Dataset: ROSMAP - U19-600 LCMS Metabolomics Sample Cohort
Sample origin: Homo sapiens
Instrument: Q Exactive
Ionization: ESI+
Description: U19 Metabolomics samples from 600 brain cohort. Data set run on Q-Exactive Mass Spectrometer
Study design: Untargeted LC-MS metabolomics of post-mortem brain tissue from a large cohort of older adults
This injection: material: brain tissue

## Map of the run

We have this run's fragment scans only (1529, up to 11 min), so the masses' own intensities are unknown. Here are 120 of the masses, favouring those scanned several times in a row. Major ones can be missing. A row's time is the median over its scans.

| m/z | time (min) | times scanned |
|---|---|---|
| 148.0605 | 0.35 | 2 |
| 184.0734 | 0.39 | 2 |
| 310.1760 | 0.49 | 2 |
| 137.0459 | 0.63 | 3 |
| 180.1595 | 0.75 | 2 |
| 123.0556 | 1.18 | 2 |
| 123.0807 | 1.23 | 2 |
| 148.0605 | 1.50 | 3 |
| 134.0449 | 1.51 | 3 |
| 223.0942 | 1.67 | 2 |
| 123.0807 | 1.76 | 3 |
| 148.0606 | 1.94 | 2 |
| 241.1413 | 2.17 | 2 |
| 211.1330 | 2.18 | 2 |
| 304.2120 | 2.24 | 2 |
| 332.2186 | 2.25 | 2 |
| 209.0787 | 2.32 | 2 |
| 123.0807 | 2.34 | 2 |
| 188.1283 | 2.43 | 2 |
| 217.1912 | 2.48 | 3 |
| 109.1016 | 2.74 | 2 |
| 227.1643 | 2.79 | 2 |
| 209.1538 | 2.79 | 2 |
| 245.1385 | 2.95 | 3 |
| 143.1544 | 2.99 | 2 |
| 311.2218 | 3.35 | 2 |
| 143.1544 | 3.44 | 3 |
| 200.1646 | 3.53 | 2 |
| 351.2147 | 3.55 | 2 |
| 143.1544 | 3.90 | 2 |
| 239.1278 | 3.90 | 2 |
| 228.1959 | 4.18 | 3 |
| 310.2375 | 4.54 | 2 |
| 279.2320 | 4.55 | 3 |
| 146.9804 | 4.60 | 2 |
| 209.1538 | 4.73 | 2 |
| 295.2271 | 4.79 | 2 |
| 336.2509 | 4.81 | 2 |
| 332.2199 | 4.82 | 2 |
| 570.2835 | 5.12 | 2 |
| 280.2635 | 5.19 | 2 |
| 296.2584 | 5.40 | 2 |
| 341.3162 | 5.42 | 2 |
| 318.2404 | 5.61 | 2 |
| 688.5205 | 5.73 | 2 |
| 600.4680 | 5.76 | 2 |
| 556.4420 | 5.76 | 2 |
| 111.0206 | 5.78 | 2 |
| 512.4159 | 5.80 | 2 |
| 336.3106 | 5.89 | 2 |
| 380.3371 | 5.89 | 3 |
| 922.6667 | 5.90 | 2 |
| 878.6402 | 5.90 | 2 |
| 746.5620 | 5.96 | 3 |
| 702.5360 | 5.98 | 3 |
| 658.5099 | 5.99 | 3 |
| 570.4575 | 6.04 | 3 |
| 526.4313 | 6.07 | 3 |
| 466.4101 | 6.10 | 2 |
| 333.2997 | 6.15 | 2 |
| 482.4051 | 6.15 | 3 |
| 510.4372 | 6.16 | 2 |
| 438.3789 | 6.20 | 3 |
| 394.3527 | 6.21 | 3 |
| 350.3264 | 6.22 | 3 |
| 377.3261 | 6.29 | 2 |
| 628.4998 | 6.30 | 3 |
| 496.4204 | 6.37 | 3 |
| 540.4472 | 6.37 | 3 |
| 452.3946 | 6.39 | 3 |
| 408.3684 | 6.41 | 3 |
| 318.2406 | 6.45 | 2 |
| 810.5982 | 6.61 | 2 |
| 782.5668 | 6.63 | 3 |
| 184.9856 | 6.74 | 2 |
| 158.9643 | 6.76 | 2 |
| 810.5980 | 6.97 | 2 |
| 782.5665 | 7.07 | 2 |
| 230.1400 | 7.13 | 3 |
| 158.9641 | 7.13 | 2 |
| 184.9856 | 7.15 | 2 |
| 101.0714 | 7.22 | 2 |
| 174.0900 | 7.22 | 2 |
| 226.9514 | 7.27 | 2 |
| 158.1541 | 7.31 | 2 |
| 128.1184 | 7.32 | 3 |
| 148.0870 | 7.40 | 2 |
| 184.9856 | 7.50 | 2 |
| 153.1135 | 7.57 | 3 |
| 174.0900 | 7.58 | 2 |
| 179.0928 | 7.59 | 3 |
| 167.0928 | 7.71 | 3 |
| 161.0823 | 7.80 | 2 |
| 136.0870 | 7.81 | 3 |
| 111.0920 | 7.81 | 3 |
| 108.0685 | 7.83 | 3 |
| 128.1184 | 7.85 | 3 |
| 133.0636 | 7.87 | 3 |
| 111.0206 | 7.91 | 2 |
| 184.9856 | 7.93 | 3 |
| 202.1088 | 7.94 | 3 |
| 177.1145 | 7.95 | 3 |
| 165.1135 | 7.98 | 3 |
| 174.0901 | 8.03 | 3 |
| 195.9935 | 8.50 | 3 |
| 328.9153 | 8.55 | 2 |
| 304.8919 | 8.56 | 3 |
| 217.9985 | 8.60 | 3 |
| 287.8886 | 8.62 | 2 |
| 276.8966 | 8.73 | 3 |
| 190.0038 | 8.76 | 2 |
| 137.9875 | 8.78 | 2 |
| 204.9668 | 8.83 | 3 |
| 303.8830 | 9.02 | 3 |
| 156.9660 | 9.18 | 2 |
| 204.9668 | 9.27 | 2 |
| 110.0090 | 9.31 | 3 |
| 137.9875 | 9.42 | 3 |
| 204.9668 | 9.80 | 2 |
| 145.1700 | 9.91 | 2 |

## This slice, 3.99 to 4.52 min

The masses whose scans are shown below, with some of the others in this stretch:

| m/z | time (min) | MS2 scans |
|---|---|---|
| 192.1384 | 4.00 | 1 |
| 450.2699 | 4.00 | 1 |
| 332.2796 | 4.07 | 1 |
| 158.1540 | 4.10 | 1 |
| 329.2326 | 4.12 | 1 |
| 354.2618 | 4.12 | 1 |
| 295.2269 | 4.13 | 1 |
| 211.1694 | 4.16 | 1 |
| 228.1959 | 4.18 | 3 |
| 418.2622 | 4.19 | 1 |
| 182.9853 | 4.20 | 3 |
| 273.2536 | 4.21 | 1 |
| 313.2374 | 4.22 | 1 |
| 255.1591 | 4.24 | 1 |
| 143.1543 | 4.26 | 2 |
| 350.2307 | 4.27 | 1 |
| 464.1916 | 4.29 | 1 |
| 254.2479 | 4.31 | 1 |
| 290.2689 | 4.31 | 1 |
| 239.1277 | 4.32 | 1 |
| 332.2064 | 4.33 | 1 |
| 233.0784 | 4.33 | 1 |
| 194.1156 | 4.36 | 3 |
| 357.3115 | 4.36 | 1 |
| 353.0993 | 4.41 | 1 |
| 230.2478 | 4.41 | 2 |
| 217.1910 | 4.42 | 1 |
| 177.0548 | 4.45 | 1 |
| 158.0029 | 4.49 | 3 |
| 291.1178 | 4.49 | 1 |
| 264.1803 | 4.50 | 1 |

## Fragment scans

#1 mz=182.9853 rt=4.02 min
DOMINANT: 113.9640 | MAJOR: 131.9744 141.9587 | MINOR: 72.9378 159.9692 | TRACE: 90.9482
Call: Likely inorganic or metal-containing ion.

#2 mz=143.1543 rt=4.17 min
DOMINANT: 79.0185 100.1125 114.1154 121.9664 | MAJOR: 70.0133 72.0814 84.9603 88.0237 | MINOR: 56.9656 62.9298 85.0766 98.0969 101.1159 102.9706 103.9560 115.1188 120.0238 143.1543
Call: C8H19N2+; most likely C8H18N2 as [M+H]+. No structure assigned. Much of the strong signal is not assigned to this ion.

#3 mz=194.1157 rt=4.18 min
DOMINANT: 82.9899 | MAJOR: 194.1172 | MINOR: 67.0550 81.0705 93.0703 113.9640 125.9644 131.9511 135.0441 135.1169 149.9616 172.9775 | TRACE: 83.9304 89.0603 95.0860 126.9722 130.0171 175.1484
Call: Tentative composition C9H17NNaO2+. Another ion of the same compound would help confirm this.
Peak assignments:
  67.0550 C5H7+
  81.0705 C6H9+
  93.0703 C7H9+
  95.0860 C7H11+ (C2H6NNaO2 lost)
  194.1172 C9H17NNaO2+ precursor

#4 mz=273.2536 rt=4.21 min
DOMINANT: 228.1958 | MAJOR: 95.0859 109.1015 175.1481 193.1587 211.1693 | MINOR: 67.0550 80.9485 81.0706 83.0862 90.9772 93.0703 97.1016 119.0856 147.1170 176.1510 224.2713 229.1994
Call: Mass differences fit C2H7N to 228.1958. Small ions: 97.1016 C7H13+, 83.0862 C6H11+. Tentative formulas, best first: C15H33N2O2+ 0.36.

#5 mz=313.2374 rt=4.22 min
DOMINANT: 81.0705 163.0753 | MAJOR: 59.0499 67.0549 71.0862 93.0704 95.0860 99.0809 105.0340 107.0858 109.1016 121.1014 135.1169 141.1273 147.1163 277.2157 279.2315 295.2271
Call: C18H33O4+; most likely C18H32O4 as [M+H]+. No structure assigned.
Peak assignments:
  59.0499 C3H7O+
  67.0549 C5H7+
  71.0862 C5H11+
  81.0705 C6H9+
  93.0704 C7H9+
  95.0860 C7H11+
  99.0809 C6H11O+
  105.0340 C7H5O+
  107.0858 C8H11+
  109.1016 C8H13+
  121.1014 C9H13+
  135.1169 C10H15+
  141.1273 C9H17O+
  147.1163 C11H15+
  163.0753 C10H11O2+
  295.2271 C18H31O3+ (H2O lost)

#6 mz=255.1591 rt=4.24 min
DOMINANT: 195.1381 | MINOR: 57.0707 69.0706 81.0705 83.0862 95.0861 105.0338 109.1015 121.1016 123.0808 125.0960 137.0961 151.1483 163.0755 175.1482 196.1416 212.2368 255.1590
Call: C14H23O4+; most likely C14H22O4 as [M+H]+. No structure assigned.
Peak assignments:
  57.0707 C4H9+
  69.0706 C5H9+
  81.0705 C6H9+
  83.0862 C6H11+
  95.0861 C7H11+
  105.0338 C7H5O+
  109.1015 C8H13+
  121.1016 C9H13+
  123.0808 C8H11O+
  125.0960 C8H13O+
  137.0961 C9H13O+
  151.1483 C11H19+
  175.1482 C13H19+ (CH4O4 lost)
  195.1381 C12H19O2+ (C2H4O2 lost)
  255.1590 C14H23O4+ precursor

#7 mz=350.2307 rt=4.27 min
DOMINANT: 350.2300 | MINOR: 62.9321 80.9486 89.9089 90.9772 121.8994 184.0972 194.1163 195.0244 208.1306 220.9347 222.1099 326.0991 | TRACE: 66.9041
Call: The ion is C18H33NNaO4+. A better scan would help confirm this.

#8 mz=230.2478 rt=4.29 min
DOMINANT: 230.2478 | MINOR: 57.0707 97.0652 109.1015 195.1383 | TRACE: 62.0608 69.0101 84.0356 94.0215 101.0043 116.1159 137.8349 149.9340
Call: C14H32NO+; most likely C14H31NO as [M+H]+. No structure assigned.

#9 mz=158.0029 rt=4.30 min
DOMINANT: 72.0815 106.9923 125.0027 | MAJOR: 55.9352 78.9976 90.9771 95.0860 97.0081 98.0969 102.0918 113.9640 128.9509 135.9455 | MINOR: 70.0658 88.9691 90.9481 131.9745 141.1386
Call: No annotation.

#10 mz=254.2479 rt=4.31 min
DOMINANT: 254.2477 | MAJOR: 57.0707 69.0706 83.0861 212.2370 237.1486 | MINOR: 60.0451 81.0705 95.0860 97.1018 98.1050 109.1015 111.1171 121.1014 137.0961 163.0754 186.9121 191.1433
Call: C16H32NO+; most likely C16H31NO as [M+H]+. No structure assigned.
Structure candidates for C16H31NO [M+H]+, most likely first:
  N-tetradec-1-enylacetamide, CCCCCCCCCCCCC=CNC(C)=O 14%
  CCCCCCCCCCCCCC1CC(=O)N1 (in silico) 5%
  other 81%
Peak assignments:
  57.0707 C4H9+
  60.0451 C2H6NO+
  69.0706 C5H9+
  81.0705 C6H9+
  83.0861 C6H11+
  95.0860 C7H11+
  97.1018 C7H13+
  109.1015 C8H13+
  111.1171 C8H15+
  121.1014 C9H13+
  137.0961 C9H13O+
  212.2370 C14H30N+ (C2H2O lost)
  254.2477 C16H32NO+ precursor

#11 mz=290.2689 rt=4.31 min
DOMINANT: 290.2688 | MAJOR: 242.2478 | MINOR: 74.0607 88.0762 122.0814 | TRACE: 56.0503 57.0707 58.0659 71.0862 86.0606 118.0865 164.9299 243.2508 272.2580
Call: C16H36NO3+; most likely C16H35NO3 as [M+H]+. No structure assigned. Class: Organonitrogen compounds.
Structure candidates for C16H35NO3 [M+H]+, most likely first:
  N,N-bis(2-hydroxyethyl)dodecan-1-amine oxide, CCCCCCCCCCCC[N+]([O-])(CCO)CCO 49%
  other 51%
Peak assignments:
  56.0503 C3H6N+
  57.0707 C4H9+
  58.0659 C3H8N+
  71.0862 C5H11+
  74.0607 C3H8NO+
  86.0606 C4H8NO+
  88.0762 C4H10NO+
  118.0865 C5H12NO2+
  122.0814 C4H12NO3+
  242.2478 C15H32NO+ (CH4O2 lost)
  290.2688 C16H36NO3+ precursor

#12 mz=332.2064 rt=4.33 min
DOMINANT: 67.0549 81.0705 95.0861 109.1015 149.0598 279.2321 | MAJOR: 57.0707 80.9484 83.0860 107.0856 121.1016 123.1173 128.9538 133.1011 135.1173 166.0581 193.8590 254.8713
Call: Small ions: 135.1173 C10H15+, 123.1173 C9H15+, 121.1016 C9H13+, 109.1015 C8H13+, 107.0856 C8H11+, 95.0861 C7H11+, 83.0860 C6H11+, 81.0705 C6H9+.

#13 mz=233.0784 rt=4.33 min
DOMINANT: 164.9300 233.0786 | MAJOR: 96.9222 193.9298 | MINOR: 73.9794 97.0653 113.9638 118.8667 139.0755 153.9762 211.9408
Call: Likely inorganic or metal-containing ion. A better scan would help confirm this.

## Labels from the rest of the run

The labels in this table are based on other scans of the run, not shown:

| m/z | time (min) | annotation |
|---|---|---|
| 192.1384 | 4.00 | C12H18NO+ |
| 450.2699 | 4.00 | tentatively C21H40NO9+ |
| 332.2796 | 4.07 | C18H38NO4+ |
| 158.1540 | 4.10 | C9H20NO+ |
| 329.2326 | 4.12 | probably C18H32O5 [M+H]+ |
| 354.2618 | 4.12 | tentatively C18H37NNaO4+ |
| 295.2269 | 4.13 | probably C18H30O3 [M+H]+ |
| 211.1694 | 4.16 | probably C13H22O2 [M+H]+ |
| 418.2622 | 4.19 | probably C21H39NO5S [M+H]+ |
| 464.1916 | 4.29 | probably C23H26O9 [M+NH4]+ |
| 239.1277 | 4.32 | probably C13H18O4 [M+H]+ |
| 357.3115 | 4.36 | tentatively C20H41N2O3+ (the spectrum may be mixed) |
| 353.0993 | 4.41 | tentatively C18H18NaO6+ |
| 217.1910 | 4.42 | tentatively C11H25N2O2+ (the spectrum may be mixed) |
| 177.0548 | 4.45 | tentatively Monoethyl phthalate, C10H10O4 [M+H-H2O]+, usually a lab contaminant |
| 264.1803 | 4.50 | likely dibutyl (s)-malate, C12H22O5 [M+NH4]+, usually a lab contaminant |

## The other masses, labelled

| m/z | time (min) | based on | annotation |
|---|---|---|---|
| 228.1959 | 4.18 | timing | probably [M+NH4]+ of the molecule that gives 211.1694 (C13H22O2) |
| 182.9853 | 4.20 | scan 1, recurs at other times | probably an inorganic or metal-containing ion (perhaps background, or a peak's tail) |
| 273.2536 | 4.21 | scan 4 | unlabelled |
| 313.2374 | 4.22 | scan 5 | probably C18H32O4 [M+H]+ |
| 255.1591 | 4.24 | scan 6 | probably C14H22O4 [M+H]+ |
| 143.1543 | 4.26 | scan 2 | probably C8H18N2 [M+H]+ (the spectrum may be mixed) |
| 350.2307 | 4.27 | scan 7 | probably C18H33NNaO4+ |
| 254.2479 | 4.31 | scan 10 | probably C16H31NO [M+H]+ |
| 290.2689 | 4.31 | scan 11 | probably C16H35NO3 [M+H]+ |
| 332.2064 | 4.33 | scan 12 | unlabelled |
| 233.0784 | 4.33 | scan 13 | probably an inorganic or metal-containing ion |
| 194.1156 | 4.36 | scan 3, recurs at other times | tentatively C9H17NNaO2+ (perhaps background, or a peak's tail) |
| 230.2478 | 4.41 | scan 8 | probably C14H31NO [M+H]+ |
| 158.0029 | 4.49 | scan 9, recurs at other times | unlabelled (perhaps background, or a peak's tail) |
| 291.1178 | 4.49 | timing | probably [M+2Na-H]+ of the molecule that gives 264.1803 (likely dibutyl (s)-malate), usually a lab contaminant |

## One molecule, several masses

- At 4.16 min, 2 masses probably come from one molecule, C13H22O2: 211.1694 [M+H]+ and 228.1959 [M+NH4]+.
- At 4.50 min, 2 masses probably come from one molecule, likely dibutyl (s)-malate (C12H22O5), usually a lab contaminant: 264.1803 [M+NH4]+ and 291.1178 [M+2Na-H]+.